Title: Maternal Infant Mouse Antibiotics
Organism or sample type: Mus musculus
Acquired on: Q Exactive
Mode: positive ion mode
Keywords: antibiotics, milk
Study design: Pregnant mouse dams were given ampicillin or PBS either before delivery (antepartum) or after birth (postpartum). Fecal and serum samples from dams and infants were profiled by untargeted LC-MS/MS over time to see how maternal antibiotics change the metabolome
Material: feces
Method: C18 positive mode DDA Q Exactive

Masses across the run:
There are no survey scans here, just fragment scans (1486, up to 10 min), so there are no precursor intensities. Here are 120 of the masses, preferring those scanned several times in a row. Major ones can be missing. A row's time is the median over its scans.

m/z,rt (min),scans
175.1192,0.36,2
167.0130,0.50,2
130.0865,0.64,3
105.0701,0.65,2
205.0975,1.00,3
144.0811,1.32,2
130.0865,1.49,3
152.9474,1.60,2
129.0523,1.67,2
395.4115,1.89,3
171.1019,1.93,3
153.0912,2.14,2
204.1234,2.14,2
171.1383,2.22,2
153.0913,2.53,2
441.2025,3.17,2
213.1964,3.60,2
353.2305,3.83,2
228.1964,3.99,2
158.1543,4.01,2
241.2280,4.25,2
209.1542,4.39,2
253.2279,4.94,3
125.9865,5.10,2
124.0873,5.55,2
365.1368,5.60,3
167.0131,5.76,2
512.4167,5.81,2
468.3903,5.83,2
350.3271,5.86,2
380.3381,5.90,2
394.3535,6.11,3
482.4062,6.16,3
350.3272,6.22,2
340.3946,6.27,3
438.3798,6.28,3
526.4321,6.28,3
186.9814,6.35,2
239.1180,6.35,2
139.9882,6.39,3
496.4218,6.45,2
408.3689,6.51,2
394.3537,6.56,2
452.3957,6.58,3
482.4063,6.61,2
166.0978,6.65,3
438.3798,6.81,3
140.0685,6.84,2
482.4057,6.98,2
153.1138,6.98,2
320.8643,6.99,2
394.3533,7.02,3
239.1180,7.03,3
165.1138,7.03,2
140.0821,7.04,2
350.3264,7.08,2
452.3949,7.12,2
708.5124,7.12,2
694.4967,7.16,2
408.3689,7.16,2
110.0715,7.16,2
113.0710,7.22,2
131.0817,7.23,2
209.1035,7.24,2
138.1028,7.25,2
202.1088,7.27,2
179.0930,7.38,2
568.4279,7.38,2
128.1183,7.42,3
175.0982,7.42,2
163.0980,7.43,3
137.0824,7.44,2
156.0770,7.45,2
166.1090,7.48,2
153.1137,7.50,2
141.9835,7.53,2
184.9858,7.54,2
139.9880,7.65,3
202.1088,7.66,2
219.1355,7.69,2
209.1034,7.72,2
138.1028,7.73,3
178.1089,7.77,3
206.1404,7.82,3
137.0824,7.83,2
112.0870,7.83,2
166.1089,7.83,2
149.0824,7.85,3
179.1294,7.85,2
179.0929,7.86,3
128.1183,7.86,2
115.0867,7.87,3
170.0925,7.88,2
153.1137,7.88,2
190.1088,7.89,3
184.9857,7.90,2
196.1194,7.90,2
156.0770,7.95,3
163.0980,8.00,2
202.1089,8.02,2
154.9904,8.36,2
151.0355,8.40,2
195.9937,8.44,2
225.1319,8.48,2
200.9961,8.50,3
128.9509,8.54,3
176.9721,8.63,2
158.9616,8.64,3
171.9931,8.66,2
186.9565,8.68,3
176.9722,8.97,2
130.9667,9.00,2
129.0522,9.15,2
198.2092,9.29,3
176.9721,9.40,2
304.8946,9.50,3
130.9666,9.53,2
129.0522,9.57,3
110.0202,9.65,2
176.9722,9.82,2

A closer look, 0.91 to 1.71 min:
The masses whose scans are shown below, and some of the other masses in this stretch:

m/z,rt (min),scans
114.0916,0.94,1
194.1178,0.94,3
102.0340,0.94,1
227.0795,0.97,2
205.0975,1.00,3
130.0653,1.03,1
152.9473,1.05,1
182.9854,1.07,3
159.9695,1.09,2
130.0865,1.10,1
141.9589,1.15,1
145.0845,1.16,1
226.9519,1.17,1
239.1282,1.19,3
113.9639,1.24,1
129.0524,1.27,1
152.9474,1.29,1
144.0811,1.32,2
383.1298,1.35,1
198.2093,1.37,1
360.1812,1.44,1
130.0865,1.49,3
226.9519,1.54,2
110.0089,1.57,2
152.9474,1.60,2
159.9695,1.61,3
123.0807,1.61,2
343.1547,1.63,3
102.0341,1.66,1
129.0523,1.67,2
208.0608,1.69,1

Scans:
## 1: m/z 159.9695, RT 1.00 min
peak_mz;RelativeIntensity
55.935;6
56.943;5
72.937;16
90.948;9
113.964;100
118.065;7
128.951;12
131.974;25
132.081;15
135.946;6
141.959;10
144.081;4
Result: Reads as inorganic or metal-containing ion.

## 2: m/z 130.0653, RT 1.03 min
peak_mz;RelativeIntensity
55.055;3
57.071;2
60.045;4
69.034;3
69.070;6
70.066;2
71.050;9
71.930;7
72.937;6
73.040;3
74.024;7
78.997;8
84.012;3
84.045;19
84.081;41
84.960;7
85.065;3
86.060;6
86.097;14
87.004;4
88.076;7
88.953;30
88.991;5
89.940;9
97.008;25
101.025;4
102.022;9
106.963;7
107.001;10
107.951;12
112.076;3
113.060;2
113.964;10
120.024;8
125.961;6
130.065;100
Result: Best ion formula, uncertain: C9H8N+. The call may need more than this one scan. Much of the strong signal is not assigned to this ion.

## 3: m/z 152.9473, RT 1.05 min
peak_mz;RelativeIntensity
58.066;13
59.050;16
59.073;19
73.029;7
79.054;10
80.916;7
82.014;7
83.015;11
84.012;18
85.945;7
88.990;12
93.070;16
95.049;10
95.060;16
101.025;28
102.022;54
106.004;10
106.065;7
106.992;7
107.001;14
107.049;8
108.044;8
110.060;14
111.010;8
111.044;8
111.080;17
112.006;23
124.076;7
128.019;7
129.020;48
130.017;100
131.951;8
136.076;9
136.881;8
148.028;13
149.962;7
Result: No confident match or formula.

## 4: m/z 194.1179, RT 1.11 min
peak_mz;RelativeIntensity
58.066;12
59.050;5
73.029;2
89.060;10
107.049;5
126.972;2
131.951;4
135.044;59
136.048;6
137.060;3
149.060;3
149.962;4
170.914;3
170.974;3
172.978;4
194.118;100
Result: Best ion formula, uncertain: C11H16NO2+.
Ranked candidates for C11H16NO2 [M]+:
- (3-carboxyphenyl)methyl-trimethylazanium, C[N+](C)(C)Cc1cccc(C(=O)O)c1 0.37
- (4-carboxyphenyl)methyl-trimethylazanium, C[N+](C)(C)Cc1ccc(C(=O)O)cc1 0.05
- not listed 0.58
Fragment ions:
- 194.118: precursor
- 149.060: C9H9O2+
- 137.060: C8H9O2+
- 135.044: C8H7O2+
- 107.049: C7H7O+
- 73.029: C3H5O2+
- 59.050: C3H7O+
- 58.066: C3H8N+

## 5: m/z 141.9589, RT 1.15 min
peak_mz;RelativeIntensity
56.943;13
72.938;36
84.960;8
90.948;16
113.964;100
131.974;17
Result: Reads as inorganic or metal-containing ion.

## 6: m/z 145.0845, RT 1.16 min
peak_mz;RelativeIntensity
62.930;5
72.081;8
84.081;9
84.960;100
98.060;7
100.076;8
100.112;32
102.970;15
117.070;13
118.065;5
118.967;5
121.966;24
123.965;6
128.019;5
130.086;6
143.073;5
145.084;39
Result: Best ion formula, uncertain: C10H10N+. The selected precursor is its M+1 isotope peak.

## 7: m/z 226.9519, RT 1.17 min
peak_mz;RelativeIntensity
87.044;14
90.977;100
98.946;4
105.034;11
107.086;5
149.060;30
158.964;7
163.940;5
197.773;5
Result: Reads as salt cluster ion.

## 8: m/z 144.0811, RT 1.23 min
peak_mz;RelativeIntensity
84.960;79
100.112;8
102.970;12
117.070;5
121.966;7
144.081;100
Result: Best ion formula, uncertain: C10H10N+. Possibly formed in the source.

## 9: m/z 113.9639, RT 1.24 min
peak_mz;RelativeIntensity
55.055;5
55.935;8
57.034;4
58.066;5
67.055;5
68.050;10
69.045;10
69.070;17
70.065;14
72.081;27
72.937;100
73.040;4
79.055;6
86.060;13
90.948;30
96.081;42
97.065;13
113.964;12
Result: Reads as iron adduct ion (FeC2H4NO+). This scan alone may not settle the call.

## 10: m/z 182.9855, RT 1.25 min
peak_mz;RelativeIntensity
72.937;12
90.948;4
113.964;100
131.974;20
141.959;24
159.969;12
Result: Reads as inorganic or metal-containing ion.

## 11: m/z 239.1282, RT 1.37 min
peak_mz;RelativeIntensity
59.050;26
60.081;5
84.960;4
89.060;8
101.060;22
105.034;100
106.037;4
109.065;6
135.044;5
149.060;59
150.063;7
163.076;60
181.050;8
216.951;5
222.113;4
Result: Likely formula C13H18O4 ([M+H]+, ion C13H19O4+).
Fragment ions:
- 181.050: C9H9O4+
- 163.076: C10H11O2+
- 149.060: C9H9O2+
- 135.044: C8H7O2+
- 109.065: C7H9O+
- 105.034: C7H5O+
- 101.060: C5H9O2+
- 89.060: C4H9O2+
- 59.050: C3H7O+

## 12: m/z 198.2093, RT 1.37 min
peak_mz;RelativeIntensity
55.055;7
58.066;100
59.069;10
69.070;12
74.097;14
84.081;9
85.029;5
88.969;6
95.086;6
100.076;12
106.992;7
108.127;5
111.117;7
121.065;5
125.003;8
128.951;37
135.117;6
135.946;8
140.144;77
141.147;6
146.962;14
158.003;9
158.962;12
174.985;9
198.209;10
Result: By mass alone: 140.144 C9H18N+.

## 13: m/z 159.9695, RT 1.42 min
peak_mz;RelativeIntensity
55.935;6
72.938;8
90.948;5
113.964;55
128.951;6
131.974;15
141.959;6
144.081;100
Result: Reads as inorganic or metal-containing ion.

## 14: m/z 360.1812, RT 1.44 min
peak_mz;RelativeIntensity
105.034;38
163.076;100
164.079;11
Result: Tentatively Di(propylene glycol) dibenzoate, CC(COCC(C)OC(=O)c1ccccc1)OC(=O)c1ccccc1 (C20H22O5, [M+NH4]+). Class: Benzene and substituted derivatives.
Ranked candidates for C20H22O5 [M+NH4]+:
- Di(propylene glycol) dibenzoate, CC(COCC(C)OC(=O)c1ccccc1)OC(=O)c1ccccc1 0.63
- 2-(2-benzoyloxypropoxy)propyl benzoate, CC(COC(=O)c1ccccc1)OCC(C)OC(=O)c1ccccc1 0.14
- 2-(1-benzoyloxypropan-2-yloxy)propyl benzoate, CC(COC(=O)c1ccccc1)OC(C)COC(=O)c1ccccc1 0.06
- 3-(3-benzoyloxypropoxy)propyl benzoate, O=C(OCCCOCCCOC(=O)c1ccccc1)c1ccccc1 0.04
- not listed 0.13
Fragment ions:
- 163.076: C10H11O2+
- 105.034: C7H5O+

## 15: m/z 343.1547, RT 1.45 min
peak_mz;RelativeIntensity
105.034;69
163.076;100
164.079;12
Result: Tentatively Di(propylene glycol) dibenzoate, CC(COCC(C)OC(=O)c1ccccc1)OC(=O)c1ccccc1 (C20H22O5, [M+H]+). Class: Benzene and substituted derivatives.
Ranked candidates for C20H22O5 [M+H]+:
- Di(propylene glycol) dibenzoate, CC(COCC(C)OC(=O)c1ccccc1)OC(=O)c1ccccc1 0.61
- 2-(2-benzoyloxypropoxy)propyl benzoate, CC(COC(=O)c1ccccc1)OCC(C)OC(=O)c1ccccc1 0.11
- 3-(3-benzoyloxypropoxy)propyl benzoate, O=C(OCCCOCCCOC(=O)c1ccccc1)c1ccccc1 0.10
- 2-(1-benzoyloxypropan-2-yloxy)propyl benzoate, CC(COC(=O)c1ccccc1)OC(C)COC(=O)c1ccccc1 0.09
- not listed 0.09
Fragment ions:
- 163.076: C10H11O2+
- 105.034: C7H5O+

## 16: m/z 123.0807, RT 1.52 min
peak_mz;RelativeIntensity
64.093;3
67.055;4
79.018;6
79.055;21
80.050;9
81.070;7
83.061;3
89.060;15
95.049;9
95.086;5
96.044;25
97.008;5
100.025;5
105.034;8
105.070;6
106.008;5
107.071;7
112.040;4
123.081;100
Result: Likely formula C8H10O ([M+H]+, ion C8H11O+).

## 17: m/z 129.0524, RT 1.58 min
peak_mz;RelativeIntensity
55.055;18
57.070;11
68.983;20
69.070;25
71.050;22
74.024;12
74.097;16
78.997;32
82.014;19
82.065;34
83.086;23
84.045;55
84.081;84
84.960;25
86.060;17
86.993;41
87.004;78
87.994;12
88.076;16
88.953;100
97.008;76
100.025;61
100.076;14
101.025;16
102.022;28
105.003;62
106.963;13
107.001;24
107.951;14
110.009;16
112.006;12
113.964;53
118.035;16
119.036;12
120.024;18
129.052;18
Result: Losses from the precursor: C3H6 to 87.004. By mass alone: 84.045 C4H6NO+, 74.024 C2H4NO2+, 57.070 C4H9+. Possible markers: 84.045 (glutamate or glutamine fragment).

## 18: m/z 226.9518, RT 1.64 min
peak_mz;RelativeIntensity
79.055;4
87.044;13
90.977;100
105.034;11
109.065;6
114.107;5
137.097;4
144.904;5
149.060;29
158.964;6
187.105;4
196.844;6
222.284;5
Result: Reads as salt cluster ion.

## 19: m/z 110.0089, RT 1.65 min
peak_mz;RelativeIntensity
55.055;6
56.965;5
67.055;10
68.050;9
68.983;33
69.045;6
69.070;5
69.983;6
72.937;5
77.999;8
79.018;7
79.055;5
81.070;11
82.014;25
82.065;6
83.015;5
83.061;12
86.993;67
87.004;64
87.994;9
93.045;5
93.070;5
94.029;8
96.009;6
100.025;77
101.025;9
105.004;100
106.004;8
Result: Reads as magnesium adduct ion (MgC3H4NO2+).

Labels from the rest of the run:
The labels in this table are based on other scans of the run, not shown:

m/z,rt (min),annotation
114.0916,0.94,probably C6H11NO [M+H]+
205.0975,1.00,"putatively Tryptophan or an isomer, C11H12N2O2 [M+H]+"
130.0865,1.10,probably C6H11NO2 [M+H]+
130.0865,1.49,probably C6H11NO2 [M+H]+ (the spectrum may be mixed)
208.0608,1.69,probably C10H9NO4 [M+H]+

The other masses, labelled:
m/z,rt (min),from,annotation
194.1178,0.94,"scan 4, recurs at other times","tentatively C11H16NO2+ (perhaps background, or a peak's tail)"
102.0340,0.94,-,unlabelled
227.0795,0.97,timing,probably [M+Na]+ of the molecule that gives 205.0975 (putatively Tryptophan or an isomer)
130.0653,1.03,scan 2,tentatively C9H8N+ (the spectrum may be mixed)
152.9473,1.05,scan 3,unlabelled
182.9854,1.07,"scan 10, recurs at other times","probably an inorganic or metal-containing ion (perhaps background, or a peak's tail)"
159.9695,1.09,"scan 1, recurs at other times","probably an inorganic or metal-containing ion (perhaps background, or a peak's tail)"
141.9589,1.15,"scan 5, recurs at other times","probably an inorganic or metal-containing ion (perhaps background, or a peak's tail)"
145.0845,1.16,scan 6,perhaps an isotope peak of C10H10N+
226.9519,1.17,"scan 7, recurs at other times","probably a salt cluster ion (perhaps background, or a peak's tail)"
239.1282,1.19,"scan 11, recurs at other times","probably C13H18O4 [M+H]+ (perhaps background, or a peak's tail)"
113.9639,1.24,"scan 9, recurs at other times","probably an iron adduct ion (perhaps background, or a peak's tail)"
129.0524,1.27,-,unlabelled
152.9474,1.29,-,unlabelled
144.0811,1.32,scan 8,tentatively C10H10N+
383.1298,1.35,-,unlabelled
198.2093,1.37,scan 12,unlabelled
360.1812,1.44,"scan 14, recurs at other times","tentatively Di(propylene glycol) dibenzoate, C20H22O5 [M+NH4]+, usually a lab contaminant (perhaps background, or a peak's tail)"
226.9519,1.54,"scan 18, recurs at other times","probably a salt cluster ion (perhaps background, or a peak's tail)"
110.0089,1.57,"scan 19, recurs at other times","probably a magnesium adduct ion (perhaps background, or a peak's tail)"
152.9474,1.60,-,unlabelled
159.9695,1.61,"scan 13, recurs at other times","probably an inorganic or metal-containing ion (perhaps background, or a peak's tail)"
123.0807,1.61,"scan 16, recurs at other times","probably C8H10O [M+H]+ (perhaps background, or a peak's tail)"
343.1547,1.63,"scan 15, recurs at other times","tentatively Di(propylene glycol) dibenzoate, C20H22O5 [M+H]+, usually a lab contaminant (perhaps background, or a peak's tail)"
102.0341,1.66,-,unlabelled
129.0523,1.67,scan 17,unlabelled

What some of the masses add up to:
- At 1.00 min, 2 masses probably come from one molecule, putatively Tryptophan or an isomer (C11H12N2O2): 205.0975 [M+H]+ and 227.0795 [M+Na]+.